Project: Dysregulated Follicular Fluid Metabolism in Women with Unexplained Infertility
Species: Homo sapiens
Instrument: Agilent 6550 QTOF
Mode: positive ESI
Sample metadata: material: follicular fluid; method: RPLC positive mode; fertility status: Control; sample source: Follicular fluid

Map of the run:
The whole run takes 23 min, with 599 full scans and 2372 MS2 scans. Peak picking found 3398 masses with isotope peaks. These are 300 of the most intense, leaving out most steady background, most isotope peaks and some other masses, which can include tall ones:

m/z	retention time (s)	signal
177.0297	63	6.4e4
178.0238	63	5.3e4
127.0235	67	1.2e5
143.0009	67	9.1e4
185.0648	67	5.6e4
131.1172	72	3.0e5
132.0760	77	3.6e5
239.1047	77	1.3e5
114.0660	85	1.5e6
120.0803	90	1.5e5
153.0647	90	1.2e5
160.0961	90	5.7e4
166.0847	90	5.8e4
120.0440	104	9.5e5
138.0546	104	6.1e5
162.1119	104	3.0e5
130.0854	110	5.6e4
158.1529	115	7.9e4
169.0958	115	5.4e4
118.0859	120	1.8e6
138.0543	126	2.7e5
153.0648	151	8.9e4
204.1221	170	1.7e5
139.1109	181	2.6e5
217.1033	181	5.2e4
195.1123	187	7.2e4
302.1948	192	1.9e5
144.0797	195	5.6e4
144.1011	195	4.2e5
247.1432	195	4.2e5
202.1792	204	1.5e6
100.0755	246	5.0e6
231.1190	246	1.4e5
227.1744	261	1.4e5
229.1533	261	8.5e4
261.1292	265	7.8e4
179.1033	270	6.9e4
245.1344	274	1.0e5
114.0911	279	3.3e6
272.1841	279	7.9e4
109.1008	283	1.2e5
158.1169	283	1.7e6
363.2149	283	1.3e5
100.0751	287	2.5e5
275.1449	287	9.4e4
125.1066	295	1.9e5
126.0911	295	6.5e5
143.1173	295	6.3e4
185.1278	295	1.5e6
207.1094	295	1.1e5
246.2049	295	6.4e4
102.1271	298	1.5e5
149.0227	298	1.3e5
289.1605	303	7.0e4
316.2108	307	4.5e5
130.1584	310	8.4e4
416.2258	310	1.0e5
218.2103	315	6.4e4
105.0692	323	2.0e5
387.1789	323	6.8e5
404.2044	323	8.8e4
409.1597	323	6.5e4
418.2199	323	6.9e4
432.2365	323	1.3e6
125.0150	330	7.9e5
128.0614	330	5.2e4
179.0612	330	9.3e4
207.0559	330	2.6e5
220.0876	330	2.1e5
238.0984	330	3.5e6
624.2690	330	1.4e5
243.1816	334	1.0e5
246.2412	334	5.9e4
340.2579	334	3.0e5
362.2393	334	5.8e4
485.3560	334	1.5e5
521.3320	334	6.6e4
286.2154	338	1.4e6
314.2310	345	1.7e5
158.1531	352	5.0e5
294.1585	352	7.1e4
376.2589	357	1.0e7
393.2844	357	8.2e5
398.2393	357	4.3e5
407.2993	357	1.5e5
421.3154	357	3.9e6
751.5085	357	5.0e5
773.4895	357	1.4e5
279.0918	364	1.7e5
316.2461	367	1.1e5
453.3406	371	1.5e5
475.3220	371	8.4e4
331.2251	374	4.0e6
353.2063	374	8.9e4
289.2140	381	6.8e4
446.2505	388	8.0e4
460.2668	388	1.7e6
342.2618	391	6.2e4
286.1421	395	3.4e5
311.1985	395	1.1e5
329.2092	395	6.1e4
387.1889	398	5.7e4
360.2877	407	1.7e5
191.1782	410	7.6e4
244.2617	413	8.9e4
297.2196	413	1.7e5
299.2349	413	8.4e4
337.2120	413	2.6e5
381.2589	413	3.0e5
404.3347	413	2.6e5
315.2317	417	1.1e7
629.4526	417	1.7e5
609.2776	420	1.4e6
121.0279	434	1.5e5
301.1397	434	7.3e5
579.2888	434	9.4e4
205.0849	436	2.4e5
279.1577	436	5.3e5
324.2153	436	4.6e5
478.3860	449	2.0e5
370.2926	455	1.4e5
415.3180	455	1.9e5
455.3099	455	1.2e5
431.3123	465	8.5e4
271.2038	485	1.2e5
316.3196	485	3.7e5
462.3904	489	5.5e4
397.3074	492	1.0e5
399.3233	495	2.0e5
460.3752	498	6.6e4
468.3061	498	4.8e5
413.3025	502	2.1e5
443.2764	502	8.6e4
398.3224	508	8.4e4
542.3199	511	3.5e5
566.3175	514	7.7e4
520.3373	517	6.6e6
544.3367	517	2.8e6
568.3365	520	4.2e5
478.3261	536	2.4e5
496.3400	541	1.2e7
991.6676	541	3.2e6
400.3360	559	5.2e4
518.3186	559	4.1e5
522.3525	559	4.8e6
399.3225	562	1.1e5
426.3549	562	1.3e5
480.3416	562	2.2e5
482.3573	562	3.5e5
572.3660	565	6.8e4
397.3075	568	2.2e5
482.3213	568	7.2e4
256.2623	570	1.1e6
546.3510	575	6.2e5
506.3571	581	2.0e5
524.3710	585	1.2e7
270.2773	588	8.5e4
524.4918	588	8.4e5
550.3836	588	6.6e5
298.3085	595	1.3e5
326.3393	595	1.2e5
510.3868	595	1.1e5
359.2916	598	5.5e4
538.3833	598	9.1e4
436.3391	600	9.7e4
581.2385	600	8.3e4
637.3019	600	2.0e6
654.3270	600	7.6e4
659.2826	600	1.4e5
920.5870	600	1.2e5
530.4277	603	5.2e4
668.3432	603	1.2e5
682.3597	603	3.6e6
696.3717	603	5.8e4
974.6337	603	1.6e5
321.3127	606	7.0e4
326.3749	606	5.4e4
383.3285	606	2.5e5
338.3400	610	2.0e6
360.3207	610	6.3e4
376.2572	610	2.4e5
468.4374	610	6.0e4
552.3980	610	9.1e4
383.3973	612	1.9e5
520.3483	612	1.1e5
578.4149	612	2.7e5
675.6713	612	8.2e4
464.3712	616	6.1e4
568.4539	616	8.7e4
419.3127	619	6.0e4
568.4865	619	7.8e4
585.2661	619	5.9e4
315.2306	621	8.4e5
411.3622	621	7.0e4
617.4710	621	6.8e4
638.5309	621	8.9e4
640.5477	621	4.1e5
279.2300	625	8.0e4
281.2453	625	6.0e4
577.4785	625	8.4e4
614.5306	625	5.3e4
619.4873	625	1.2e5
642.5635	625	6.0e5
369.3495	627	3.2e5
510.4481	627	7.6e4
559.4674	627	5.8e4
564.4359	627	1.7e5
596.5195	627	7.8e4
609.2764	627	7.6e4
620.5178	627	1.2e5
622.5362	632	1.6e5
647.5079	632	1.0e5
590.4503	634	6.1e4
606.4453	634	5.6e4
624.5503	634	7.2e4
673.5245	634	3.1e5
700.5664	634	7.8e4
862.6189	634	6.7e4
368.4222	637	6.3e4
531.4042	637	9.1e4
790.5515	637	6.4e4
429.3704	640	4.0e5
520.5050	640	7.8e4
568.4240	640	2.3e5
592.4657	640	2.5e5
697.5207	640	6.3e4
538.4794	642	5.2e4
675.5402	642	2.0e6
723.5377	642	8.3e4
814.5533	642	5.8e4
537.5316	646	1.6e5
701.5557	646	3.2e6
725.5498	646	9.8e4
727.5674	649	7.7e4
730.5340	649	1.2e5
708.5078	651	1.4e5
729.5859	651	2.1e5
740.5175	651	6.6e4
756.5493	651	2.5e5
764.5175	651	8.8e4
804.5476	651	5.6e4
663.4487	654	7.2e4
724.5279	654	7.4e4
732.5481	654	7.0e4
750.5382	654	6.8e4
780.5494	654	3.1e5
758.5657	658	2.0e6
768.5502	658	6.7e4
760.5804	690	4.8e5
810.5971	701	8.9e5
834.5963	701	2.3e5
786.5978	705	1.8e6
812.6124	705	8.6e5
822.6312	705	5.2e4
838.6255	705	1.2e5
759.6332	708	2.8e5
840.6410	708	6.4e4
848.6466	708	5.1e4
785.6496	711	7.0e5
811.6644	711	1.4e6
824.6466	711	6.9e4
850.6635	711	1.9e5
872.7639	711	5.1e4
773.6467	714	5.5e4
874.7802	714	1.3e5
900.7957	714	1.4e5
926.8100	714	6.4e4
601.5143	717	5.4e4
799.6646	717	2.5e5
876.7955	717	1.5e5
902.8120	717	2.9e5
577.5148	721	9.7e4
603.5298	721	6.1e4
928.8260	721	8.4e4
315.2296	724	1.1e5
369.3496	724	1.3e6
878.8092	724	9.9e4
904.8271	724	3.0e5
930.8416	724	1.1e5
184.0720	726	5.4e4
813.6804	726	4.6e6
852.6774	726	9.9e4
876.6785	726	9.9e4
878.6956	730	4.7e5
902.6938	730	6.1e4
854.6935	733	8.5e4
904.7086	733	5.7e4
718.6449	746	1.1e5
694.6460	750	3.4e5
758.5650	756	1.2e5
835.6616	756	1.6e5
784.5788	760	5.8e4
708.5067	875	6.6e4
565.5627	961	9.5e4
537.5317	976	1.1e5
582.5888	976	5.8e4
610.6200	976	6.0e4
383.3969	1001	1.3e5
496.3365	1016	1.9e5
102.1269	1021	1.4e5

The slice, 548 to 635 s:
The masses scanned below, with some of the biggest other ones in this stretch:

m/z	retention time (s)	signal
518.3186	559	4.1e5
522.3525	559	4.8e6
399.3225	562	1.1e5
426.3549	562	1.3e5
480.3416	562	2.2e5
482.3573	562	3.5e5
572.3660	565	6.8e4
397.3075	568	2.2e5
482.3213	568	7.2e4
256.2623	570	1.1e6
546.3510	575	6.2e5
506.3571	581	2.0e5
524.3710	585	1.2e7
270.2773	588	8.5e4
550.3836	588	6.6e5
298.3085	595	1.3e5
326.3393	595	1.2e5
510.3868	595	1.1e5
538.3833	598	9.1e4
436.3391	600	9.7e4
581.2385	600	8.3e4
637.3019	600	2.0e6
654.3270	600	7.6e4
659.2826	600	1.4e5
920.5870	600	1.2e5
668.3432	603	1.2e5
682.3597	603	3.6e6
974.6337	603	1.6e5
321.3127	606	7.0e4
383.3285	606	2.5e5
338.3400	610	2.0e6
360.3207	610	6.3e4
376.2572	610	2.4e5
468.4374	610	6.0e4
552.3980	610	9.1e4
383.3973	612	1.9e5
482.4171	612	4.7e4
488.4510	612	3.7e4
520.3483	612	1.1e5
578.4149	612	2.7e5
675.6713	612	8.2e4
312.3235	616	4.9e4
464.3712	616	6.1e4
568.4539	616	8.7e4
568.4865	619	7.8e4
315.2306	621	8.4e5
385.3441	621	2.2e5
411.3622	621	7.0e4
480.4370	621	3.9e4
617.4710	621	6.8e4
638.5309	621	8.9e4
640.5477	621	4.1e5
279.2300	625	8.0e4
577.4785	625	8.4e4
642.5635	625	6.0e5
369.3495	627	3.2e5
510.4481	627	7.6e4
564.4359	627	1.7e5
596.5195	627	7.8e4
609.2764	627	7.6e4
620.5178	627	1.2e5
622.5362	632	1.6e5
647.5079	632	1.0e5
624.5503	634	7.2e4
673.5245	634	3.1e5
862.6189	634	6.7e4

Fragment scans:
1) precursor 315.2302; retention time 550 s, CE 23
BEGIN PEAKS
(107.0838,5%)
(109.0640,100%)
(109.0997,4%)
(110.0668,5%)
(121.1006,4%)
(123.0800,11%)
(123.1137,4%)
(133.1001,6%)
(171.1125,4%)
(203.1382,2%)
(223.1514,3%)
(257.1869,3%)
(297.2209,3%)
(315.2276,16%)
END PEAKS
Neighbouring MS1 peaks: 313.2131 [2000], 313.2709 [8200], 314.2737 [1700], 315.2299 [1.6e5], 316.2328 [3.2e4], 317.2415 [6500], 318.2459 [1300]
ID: [M+H]+ of C21H30O2; best candidate, uncertain: progesterone, CC(=O)C1CCC2C3CCC4=CC(=O)CCC4(C)C3CCC12C. (p = 0.58). Class: Steroids and steroid derivatives.
Ranked candidates for C21H30O2 [M+H]+:
0.58 progesterone, CC(=O)C1CCC2C3CCC4=CC(=O)CCC4(C)C3CCC12C
0.08 C=C1CCC(O)CC1=CC=C1CCCC2(C)C(C(C)=O)CCC12
0.07 CC(=O)C1CCC2C1CCC1(C)C2CCC2=CC(=O)CCC21C
0.04 CC(C)C12CCC3C(CCC4=CC(=O)CCC43C)C1CCC2=O
0.23 not listed
Annotated peaks:
109.0640 C7H9O+
123.0800 C8H11O+
133.1001 C10H13+
315.2276 C21H31O2+ precursor

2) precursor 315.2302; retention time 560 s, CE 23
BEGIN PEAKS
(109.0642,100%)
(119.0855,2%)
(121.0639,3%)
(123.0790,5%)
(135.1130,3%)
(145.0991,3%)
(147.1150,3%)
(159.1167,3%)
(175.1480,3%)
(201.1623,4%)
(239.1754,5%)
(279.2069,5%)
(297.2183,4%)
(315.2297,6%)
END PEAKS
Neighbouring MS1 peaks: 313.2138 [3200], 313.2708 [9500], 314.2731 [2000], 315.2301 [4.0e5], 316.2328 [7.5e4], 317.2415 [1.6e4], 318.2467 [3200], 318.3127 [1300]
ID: [M+H]+ of C21H30O2; best candidate, uncertain: progesterone, CC(=O)C1CCC2C3CCC4=CC(=O)CCC4(C)C3CCC12C. (p = 0.58).
Ranked candidates for C21H30O2 [M+H]+:
0.58 progesterone, CC(=O)C1CCC2C3CCC4=CC(=O)CCC4(C)C3CCC12C
0.08 C=C1CCC(O)CC1=CC=C1CCCC2(C)C(C(C)=O)CCC12
0.07 CC(=O)C1CCC2C1CCC1(C)C2CCC2=CC(=O)CCC21C
0.04 CC(C)C12CCC3C(CCC4=CC(=O)CCC43C)C1CCC2=O
0.23 not listed
Annotated peaks:
109.0642 C7H9O+
123.0790 C8H11O+
201.1623 C15H21+
297.2183 C21H29O+ (loss of H2O)
315.2297 C21H31O2+ precursor

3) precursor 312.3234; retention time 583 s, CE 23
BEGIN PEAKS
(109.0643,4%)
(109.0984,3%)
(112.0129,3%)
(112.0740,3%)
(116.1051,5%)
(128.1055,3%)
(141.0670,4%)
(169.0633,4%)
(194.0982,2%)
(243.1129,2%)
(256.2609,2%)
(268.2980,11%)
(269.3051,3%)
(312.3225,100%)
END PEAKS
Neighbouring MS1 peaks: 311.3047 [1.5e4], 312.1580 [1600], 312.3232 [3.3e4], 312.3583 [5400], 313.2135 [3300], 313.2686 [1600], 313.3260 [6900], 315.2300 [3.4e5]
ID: Ion formula probably C20H42NO+.

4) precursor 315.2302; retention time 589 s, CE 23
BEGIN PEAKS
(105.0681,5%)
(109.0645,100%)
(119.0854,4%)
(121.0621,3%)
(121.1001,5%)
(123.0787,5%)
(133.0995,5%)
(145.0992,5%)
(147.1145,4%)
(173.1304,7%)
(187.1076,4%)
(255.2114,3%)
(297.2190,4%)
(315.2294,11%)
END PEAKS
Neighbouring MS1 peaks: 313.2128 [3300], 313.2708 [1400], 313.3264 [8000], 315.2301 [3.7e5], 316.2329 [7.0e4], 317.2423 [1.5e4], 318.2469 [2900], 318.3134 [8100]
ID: [M+H]+ of C21H30O2; best candidate, uncertain: progesterone, CC(=O)C1CCC2C3CCC4=CC(=O)CCC4(C)C3CCC12C. (p = 0.58). Class: Steroids and steroid derivatives.
Ranked candidates for C21H30O2 [M+H]+:
0.58 progesterone, CC(=O)C1CCC2C3CCC4=CC(=O)CCC4(C)C3CCC12C
0.08 C=C1CCC(O)CC1=CC=C1CCCC2(C)C(C(C)=O)CCC12
0.07 CC(=O)C1CCC2C1CCC1(C)C2CCC2=CC(=O)CCC21C
0.04 CC(C)C12CCC3C(CCC4=CC(=O)CCC43C)C1CCC2=O
0.23 not listed
Annotated peaks:
109.0645 C7H9O+
121.1001 C9H13+
123.0787 C8H11O+
133.0995 C10H13+
145.0992 C11H13+
173.1304 C13H17+
297.2190 C21H29O+ (loss of H2O)
315.2294 C21H31O2+ precursor

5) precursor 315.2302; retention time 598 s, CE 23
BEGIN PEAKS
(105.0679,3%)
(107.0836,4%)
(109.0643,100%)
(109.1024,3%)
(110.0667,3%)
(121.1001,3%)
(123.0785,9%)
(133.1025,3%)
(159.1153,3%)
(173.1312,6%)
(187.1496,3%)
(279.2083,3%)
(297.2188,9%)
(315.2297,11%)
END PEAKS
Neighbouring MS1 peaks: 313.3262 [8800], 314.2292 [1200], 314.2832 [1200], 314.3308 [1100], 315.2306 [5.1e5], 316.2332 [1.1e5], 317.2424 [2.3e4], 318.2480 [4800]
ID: [M+H]+ of C21H30O2; best candidate, uncertain: progesterone, CC(=O)C1CCC2C3CCC4=CC(=O)CCC4(C)C3CCC12C. (p = 0.58). Class: Steroids and steroid derivatives.
Ranked candidates for C21H30O2 [M+H]+:
0.58 progesterone, CC(=O)C1CCC2C3CCC4=CC(=O)CCC4(C)C3CCC12C
0.08 C=C1CCC(O)CC1=CC=C1CCCC2(C)C(C(C)=O)CCC12
0.07 CC(=O)C1CCC2C1CCC1(C)C2CCC2=CC(=O)CCC21C
0.04 CC(C)C12CCC3C(CCC4=CC(=O)CCC43C)C1CCC2=O
0.23 not listed
Annotated peaks:
109.0643 C7H9O+
173.1312 C13H17+
297.2188 C21H29O+ (loss of H2O)
315.2297 C21H31O2+ precursor

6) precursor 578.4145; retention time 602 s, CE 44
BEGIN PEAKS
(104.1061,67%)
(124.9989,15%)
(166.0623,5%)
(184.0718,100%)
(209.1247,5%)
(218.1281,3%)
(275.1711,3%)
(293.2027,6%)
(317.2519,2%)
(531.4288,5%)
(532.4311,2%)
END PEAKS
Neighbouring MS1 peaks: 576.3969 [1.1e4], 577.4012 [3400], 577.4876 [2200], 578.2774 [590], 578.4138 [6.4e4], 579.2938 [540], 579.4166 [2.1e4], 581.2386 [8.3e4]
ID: Level 3: LPC 22:1 | C30H60NO7P | [M+H]+. Double-bond position and branching are not determined.
Annotated peaks:
104.1061 C5H14NO+
124.9989 C2H6O4P+
166.0623 C5H13NO3P+
184.0718 C5H15NO4P+

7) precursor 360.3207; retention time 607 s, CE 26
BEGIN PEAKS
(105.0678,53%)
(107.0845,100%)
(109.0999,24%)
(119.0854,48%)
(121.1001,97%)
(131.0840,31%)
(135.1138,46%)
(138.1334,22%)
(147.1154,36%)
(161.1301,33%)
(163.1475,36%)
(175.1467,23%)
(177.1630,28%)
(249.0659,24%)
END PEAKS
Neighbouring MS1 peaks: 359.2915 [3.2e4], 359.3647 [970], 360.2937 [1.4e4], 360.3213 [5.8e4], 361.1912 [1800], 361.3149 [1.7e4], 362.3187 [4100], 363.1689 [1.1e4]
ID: Tentatively the lipid FA 22:1 amide (C22H43NO, [M+Na]+). Another ion of the same compound would help confirm this. (p = 0.86).
Annotated peaks:
107.0845 C8H11+
109.0999 C8H13+
119.0854 C9H11+
121.1001 C9H13+
147.1154 C11H15+
163.1475 C12H19+
175.1467 C13H19+
177.1630 C13H21+

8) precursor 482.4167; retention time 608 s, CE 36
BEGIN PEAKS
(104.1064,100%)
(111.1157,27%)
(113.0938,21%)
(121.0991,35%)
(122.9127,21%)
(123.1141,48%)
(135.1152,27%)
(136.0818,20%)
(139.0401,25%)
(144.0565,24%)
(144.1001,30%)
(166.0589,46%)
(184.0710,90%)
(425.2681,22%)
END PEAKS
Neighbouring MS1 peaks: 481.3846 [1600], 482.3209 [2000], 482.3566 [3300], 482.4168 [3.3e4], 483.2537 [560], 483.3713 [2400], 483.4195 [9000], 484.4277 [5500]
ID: Small ions: 135.1152 C10H15+, 111.1157 C8H15+, 104.1064 C5H14NO+. Often a marker: 104.1064 (choline); isomers are possible.

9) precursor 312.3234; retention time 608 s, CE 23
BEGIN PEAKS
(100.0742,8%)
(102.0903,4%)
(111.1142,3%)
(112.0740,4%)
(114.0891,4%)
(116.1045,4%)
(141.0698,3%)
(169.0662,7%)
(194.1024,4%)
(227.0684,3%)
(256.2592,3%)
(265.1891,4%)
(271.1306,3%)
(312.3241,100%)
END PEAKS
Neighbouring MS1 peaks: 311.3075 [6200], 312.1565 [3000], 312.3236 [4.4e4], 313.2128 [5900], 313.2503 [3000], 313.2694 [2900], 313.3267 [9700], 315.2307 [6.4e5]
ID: Ion formula probably C20H42NO+. A better scan would help confirm this.

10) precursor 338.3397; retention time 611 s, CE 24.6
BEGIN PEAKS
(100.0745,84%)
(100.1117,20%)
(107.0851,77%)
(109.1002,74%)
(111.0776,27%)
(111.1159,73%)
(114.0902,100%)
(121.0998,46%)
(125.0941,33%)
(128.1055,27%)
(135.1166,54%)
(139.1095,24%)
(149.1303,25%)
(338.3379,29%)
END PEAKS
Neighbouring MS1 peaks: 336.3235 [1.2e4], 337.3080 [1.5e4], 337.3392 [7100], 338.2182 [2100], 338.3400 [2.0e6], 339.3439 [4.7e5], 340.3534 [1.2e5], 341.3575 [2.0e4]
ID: Elutes with scan 7, and the two masses fit one molecule, C22H43NO, as [M+Na]+ there and [M+H]+ here. Tentatively the lipid FA 22:1 amide (C22H43NO, [M+H]+). (p = 0.51).
Annotated peaks:
100.0745 C5H10NO+
100.1117 C6H14N+
107.0851 C8H11+
109.1002 C8H13+
111.1159 C8H15+
114.0902 C6H12NO+
121.0998 C9H13+
128.1055 C7H14NO+
135.1166 C10H15+
338.3379 C22H44NO+ precursor

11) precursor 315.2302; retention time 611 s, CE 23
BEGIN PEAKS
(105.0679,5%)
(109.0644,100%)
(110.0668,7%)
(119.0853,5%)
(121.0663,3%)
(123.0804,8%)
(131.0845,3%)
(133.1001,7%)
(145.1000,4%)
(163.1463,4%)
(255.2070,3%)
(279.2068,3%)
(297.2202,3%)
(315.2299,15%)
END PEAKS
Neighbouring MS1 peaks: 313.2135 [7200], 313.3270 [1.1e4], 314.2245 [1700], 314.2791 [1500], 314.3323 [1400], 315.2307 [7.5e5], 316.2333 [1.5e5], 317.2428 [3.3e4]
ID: [M+H]+ of C21H30O2; best candidate, uncertain: progesterone, CC(=O)C1CCC2C3CCC4=CC(=O)CCC4(C)C3CCC12C. (p = 0.59). Class: Steroids and steroid derivatives.
Ranked candidates for C21H30O2 [M+H]+:
0.59 progesterone, CC(=O)C1CCC2C3CCC4=CC(=O)CCC4(C)C3CCC12C
0.08 C=C1CCC(O)CC1=CC=C1CCCC2(C)C(C(C)=O)CCC12
0.07 CC(=O)C1CCC2C1CCC1(C)C2CCC2=CC(=O)CCC21C
0.04 CC(C)C12CCC3C(CCC4=CC(=O)CCC43C)C1CCC2=O
0.22 not listed
Annotated peaks:
109.0644 C7H9O+
119.0853 C9H11+
123.0804 C8H11O+
133.1001 C10H13+
315.2299 C21H31O2+ precursor

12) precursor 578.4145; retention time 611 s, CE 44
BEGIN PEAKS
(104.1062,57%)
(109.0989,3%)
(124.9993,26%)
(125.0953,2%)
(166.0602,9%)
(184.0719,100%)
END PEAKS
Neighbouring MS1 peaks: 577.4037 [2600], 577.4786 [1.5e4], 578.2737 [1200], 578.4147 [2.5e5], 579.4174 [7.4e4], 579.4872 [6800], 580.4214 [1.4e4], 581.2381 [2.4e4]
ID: [M+H]+ of LPC 22:1, C30H60NO7P (rule-based lipid annotation).
Annotated peaks:
104.1062 C5H14NO+
124.9993 C2H6O4P+
184.0719 C5H15NO4P+

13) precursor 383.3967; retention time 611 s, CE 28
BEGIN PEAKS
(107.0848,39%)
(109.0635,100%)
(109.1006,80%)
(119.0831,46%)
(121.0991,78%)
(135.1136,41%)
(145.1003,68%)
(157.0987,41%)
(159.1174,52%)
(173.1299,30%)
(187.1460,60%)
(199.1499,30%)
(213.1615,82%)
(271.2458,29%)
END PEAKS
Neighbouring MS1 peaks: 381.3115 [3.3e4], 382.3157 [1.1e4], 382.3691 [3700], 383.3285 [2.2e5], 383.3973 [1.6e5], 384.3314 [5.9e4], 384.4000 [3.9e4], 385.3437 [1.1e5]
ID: Small ions: 145.1003 C11H13+, 109.1006 C8H13+, 107.0848 C8H11+. The spectrum may be mixed.

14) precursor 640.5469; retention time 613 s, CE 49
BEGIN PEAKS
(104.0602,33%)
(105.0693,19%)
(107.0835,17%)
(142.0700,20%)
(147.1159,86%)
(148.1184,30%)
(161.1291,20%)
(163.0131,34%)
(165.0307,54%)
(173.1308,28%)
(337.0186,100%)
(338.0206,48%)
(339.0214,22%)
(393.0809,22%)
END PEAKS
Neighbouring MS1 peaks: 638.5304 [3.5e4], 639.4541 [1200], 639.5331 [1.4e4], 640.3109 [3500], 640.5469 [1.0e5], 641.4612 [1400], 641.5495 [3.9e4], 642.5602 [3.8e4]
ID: Small ions: 173.1308 C13H17+, 147.1159 C11H15+, 105.0693 C8H9+.

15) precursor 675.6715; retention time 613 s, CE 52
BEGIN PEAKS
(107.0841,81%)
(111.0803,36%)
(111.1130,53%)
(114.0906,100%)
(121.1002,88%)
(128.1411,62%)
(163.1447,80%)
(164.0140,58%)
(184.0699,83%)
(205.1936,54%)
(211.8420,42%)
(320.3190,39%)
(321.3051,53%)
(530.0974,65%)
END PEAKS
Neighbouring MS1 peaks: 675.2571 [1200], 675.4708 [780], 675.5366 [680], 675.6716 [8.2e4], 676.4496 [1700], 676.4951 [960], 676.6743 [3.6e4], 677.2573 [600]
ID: Comes out with scan 7, and together they fit one molecule, C22H43NO, as [M+Na]+ there and [2M+H]+ here. Going by this scan only: Small ions: 121.1002 C9H13+, 111.0803 C7H11O+, 107.0841 C8H11+.

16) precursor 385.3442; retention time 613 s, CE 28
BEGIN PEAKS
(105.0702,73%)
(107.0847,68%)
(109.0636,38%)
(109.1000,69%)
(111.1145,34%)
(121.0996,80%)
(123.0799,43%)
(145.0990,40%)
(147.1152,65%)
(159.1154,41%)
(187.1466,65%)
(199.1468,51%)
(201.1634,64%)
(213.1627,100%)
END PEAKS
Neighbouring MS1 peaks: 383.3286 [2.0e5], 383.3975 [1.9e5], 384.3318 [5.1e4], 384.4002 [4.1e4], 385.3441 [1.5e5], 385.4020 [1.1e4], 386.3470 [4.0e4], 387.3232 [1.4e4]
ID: [M+H]+ of C27H44O; probably Vitamin D3, C=C1CCC(O)CC1=CC=C1CCCC2(C)C1CCC2C(C)CCCC(C)C or a near isomer. (p = 0.80).
Ranked candidates for C27H44O [M+H]+:
0.41 Vitamin D3, C=C1CCC(O)CC1=CC=C1CCCC2(C)C1CCC2C(C)CCCC(C)C
0.09 C=C1C(=CC=C2CCCC3(C)C2CCC3C(C)CCCC(C)C)CCCC1O
0.05 6,19-cyclo-9,10-seco-5(10),7-cholestadien-3-ol, CC(C)CCCC(C)C1CCC2C(=CC3CC4=C3CC(O)CC4)CCCC21C
0.05 C=C1CCC(O)C(=CC=C2CCCC3(C)C2CCC3C(C)CCCC(C)C)C1
0.40 not listed
Annotated peaks:
107.0847 C8H11+
109.0636 C7H9O+
109.1000 C8H13+
121.0996 C9H13+
123.0799 C8H11O+
147.1152 C11H15+
159.1154 C12H15+
187.1466 C14H19+
199.1468 C15H19+
201.1634 C15H21+
213.1627 C16H21+

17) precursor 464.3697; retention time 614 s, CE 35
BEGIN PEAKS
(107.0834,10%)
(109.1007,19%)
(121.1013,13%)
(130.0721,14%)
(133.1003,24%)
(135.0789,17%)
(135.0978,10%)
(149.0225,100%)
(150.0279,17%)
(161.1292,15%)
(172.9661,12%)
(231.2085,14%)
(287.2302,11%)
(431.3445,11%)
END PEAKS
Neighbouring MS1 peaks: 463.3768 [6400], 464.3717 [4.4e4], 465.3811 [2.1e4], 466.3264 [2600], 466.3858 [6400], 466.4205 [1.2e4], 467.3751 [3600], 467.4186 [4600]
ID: Ion formula probably C28H50NO4+. (p = 0.83).
Annotated peaks:
109.1007 C8H13+
121.1013 C9H13+
133.1003 C10H13+
135.0789 C9H11O+
149.0225 C8H5O3+
231.2085 C17H27+

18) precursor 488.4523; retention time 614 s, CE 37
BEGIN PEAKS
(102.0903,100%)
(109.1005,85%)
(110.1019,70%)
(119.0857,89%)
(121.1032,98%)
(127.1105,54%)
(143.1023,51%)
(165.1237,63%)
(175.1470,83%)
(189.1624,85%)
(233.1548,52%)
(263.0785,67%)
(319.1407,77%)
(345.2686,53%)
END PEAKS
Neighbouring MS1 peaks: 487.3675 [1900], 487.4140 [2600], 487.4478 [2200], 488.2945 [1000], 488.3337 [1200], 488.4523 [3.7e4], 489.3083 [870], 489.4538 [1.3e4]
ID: Small ions: 109.1005 C8H13+.

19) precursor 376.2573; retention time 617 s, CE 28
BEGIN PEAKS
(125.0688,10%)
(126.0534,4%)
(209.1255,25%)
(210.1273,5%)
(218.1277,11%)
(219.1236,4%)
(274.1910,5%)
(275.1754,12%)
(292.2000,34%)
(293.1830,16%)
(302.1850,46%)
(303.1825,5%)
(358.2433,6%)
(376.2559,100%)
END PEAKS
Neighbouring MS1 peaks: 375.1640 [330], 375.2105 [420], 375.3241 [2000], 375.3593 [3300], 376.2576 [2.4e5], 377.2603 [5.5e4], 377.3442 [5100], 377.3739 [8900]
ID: [M+H]+ of C21H33N3O3; best candidate, uncertain: CC(C)(C)C(=O)Nc1cc(NC(=O)C(C)(C)C)cc(NC(=O)C(C)(C)C)c1. (p = 0.50).
Ranked candidates for C21H33N3O3 [M+H]+:
0.50 CC(C)(C)C(=O)Nc1cc(NC(=O)C(C)(C)C)cc(NC(=O)C(C)(C)C)c1
0.50 not listed
Annotated peaks:
126.0534 C6H8NO2+
218.1277 C12H16N3O+
292.2000 C16H26N3O2+ (loss of C5H8O)
293.1830 C16H25N2O3+ (loss of C5H9N)
302.1850 C17H24N3O2+ (loss of C4H10O)
303.1825 C18H25NO3+•
376.2559 C21H34N3O3+ precursor

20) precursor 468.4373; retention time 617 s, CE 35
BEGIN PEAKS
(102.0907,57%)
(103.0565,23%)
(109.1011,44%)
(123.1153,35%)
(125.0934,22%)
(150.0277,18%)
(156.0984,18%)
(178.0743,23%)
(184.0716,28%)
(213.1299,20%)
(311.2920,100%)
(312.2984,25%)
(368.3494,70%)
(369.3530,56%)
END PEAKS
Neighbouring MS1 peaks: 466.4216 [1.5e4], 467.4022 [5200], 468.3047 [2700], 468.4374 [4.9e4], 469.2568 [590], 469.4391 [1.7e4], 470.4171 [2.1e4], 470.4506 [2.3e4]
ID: Ion formula probably C29H58NO3+.

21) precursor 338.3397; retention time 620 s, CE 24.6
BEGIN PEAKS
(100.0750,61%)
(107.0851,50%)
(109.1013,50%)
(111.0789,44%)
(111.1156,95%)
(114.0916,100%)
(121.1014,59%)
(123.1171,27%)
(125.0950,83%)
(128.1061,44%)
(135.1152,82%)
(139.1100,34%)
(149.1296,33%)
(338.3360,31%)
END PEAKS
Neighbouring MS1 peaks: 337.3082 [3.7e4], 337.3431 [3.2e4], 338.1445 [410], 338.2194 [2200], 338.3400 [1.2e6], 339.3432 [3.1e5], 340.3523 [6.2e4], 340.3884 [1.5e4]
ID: This mass peaks at the same time as that of scan 7, and together they fit one molecule, C22H43NO, as [M+Na]+ there and [M+H]+ here. Tentatively the lipid FA 22:1 amide (C22H43NO, [M+H]+). (p = 0.51).
Annotated peaks:
100.0750 C5H10NO+
107.0851 C8H11+
109.1013 C8H13+
111.0789 C7H11O+
111.1156 C8H15+
125.0950 C8H13O+
128.1061 C7H14NO+
135.1152 C10H15+
139.1100 C9H15O+
338.3360 C22H44NO+ precursor

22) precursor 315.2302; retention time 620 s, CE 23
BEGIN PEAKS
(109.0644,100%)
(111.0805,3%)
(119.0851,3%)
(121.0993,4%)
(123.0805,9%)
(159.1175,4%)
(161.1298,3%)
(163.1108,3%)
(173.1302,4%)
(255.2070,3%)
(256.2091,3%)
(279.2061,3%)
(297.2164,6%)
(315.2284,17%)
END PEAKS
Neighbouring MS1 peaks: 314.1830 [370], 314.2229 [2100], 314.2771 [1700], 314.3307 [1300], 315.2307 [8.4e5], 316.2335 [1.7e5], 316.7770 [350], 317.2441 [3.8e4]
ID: [M+H]+ of C21H30O2; a weak lead is progesterone, CC(=O)C1CCC2C3CCC4=CC(=O)CCC4(C)C3CCC12C or something close to it. This spectrum alone may not be enough to confirm it. (p = 0.59).
Ranked candidates for C21H30O2 [M+H]+:
0.43 progesterone, CC(=O)C1CCC2C3CCC4=CC(=O)CCC4(C)C3CCC12C
0.06 C=C1CCC(O)CC1=CC=C1CCCC2(C)C(C(C)=O)CCC12
0.05 CC(=O)C1CCC2C1CCC1(C)C2CCC2=CC(=O)CCC21C
0.03 CC(C)C12CCC3C(CCC4=CC(=O)CCC43C)C1CCC2=O
0.43 not listed
Annotated peaks:
109.0644 C7H9O+
123.0805 C8H11O+
315.2284 C21H31O2+ precursor

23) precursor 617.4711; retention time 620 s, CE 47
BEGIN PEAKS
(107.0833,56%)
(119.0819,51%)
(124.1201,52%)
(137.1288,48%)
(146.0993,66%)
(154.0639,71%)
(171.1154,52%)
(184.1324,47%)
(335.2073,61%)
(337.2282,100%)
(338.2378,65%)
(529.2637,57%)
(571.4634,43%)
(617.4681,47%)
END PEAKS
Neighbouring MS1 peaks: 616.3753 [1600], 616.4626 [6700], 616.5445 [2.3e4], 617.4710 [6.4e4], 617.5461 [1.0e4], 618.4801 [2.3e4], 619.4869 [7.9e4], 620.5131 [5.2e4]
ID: Neutral losses: CH2O2 to 571.4634. Small ions: 171.1154 C13H15+.

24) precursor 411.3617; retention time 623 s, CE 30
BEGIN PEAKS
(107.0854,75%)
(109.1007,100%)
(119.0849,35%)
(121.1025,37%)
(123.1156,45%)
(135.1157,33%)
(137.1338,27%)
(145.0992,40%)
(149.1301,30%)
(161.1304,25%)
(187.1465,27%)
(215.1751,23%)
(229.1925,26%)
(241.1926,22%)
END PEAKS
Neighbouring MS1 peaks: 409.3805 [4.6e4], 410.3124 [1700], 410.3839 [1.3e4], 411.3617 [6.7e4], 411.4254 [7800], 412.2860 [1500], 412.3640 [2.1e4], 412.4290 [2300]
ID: Small ions: 135.1157 C10H15+, 123.1156 C9H15+, 119.0849 C9H11+, 109.1007 C8H13+, 107.0854 C8H11+.

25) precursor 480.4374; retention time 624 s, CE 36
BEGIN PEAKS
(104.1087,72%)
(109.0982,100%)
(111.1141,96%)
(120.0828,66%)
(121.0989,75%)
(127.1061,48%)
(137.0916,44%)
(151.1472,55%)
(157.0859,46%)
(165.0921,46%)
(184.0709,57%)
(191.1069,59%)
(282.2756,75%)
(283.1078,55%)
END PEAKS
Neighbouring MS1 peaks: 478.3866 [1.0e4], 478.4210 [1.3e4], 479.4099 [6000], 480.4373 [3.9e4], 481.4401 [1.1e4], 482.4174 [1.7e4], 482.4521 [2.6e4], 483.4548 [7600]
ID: Small ions: 151.1472 C11H19+.

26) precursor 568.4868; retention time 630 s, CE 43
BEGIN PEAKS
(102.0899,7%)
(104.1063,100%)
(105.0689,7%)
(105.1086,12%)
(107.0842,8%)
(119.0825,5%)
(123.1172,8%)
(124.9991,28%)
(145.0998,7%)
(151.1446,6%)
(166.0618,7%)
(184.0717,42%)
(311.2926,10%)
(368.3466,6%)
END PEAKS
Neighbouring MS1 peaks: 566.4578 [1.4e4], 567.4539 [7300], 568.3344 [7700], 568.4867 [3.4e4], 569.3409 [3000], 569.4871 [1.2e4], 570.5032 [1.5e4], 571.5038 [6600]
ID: Small ions: 145.0998 C11H13+, 107.0842 C8H11+, 105.0689 C8H9+, 104.1063 C5H14NO+. Often a marker: 104.1063 (choline); isomers are possible.

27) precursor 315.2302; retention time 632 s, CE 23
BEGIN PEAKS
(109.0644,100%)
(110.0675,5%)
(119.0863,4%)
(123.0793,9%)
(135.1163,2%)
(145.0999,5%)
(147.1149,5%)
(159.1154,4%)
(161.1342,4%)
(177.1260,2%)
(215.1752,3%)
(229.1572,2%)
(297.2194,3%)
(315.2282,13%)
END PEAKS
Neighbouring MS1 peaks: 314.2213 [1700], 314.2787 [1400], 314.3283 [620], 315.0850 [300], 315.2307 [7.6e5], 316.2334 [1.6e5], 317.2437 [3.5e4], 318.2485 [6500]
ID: [M+H]+ of C21H30O2; best candidate, uncertain: progesterone, CC(=O)C1CCC2C3CCC4=CC(=O)CCC4(C)C3CCC12C. (p = 0.58).
Ranked candidates for C21H30O2 [M+H]+:
0.58 progesterone, CC(=O)C1CCC2C3CCC4=CC(=O)CCC4(C)C3CCC12C
0.08 C=C1CCC(O)CC1=CC=C1CCCC2(C)C(C(C)=O)CCC12
0.07 CC(=O)C1CCC2C1CCC1(C)C2CCC2=CC(=O)CCC21C
0.04 CC(C)C12CCC3C(CCC4=CC(=O)CCC43C)C1CCC2=O
0.23 not listed
Annotated peaks:
109.0644 C7H9O+
123.0793 C8H11O+
145.0999 C11H13+
147.1149 C11H15+
159.1154 C12H15+
315.2282 C21H31O2+ precursor

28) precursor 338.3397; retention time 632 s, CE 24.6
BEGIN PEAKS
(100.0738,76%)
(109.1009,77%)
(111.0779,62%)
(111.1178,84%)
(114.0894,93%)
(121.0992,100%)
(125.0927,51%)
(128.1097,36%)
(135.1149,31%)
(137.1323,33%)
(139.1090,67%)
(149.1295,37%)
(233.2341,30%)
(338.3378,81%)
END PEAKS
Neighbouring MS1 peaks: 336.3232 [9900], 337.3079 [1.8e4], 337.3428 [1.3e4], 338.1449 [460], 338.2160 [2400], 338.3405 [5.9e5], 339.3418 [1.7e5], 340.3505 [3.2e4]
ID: This mass peaks at the same time as that of scan 7, and the two masses fit one molecule, C22H43NO, as [M+Na]+ there and [M+H]+ here. The ion is then C22H44NO+.

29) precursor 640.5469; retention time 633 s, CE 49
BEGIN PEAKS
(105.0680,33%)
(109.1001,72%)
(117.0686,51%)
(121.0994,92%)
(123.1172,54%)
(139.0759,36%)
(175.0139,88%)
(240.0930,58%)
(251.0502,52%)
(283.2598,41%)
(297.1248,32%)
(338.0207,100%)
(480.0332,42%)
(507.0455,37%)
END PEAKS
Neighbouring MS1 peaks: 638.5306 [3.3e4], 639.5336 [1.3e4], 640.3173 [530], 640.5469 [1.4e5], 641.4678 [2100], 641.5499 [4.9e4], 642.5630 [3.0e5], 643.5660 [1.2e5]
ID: Ion formula probably C38H74NO6+. Another ion of the same compound would help confirm this.

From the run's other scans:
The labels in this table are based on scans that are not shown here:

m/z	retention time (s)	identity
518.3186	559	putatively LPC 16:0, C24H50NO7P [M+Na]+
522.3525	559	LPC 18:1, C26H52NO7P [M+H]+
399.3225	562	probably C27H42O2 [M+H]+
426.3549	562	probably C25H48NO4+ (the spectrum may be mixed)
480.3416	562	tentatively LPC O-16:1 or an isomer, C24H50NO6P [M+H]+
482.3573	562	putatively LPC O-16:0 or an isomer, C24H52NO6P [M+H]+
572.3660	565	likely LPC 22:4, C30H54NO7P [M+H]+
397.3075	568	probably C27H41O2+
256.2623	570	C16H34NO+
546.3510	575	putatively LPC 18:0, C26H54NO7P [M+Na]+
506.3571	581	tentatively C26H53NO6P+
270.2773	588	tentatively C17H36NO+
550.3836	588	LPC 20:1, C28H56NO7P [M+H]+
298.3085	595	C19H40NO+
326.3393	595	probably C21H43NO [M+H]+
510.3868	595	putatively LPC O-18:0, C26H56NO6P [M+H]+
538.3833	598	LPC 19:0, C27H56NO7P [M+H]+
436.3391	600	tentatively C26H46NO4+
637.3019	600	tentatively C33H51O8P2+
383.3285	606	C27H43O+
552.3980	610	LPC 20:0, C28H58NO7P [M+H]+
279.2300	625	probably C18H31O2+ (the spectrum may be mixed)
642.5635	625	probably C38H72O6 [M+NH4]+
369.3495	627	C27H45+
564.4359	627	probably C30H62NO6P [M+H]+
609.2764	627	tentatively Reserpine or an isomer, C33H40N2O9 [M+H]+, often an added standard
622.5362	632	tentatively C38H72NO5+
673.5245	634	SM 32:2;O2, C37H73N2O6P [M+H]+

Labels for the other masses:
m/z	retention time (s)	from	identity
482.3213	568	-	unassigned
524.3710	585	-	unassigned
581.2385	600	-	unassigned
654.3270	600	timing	probably [M+NH4]+ of the molecule that gives 637.3019 (tentatively C33H50O8P2)
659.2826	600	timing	probably [M+Na]+ of the molecule that gives 637.3019 (tentatively C33H50O8P2)
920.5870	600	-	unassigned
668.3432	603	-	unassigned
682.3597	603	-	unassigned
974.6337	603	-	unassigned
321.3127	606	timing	probably [M+H-NH3]+ of the molecule that gives 338.3400 (tentatively FA 22:1 amide), usually a lab contaminant
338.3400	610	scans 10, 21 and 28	tentatively FA 22:1 amide, C22H43NO [M+H]+, usually a lab contaminant
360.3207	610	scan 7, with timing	probably [M+Na]+ of the molecule that gives 338.3400 (tentatively FA 22:1 amide), usually a lab contaminant
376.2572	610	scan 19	tentatively CC(C)(C)C(=O)Nc1cc(NC(=O)C(C)(C)C)cc(NC(=O)C(C)(C)C)c1, C21H33N3O3 [M+H]+, usually a lab contaminant
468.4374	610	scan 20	tentatively C29H58NO3+
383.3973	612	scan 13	unassigned
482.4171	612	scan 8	unassigned
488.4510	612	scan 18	unassigned
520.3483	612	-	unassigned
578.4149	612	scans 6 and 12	LPC 22:1, C30H60NO7P [M+H]+
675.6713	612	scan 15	unassigned
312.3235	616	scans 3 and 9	tentatively C20H42NO+
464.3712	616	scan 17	tentatively C28H50NO4+
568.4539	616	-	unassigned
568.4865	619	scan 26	unassigned
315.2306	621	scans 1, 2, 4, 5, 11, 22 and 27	tentatively progesterone, C21H30O2 [M+H]+
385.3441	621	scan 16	likely Vitamin D3 or an isomer, C27H44O [M+H]+
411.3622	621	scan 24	unassigned
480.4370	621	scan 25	unassigned
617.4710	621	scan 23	unassigned
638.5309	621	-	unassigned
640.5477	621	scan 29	tentatively C38H74NO6+
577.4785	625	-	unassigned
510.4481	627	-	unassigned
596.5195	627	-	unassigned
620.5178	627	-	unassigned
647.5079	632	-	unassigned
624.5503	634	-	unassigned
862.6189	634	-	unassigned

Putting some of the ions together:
- At 600 s, 3 masses probably come from one molecule, C33H50O8P2: 637.3019 [M+H]+, 659.2826 [M+Na]+ and 654.3270 [M+NH4]+.
- At 610 s, 3 masses probably come from one molecule, tentatively FA 22:1 amide (C22H43NO), usually a lab contaminant: 338.3400 [M+H]+, 360.3207 [M+Na]+ and 321.3127 [M+H-NH3]+.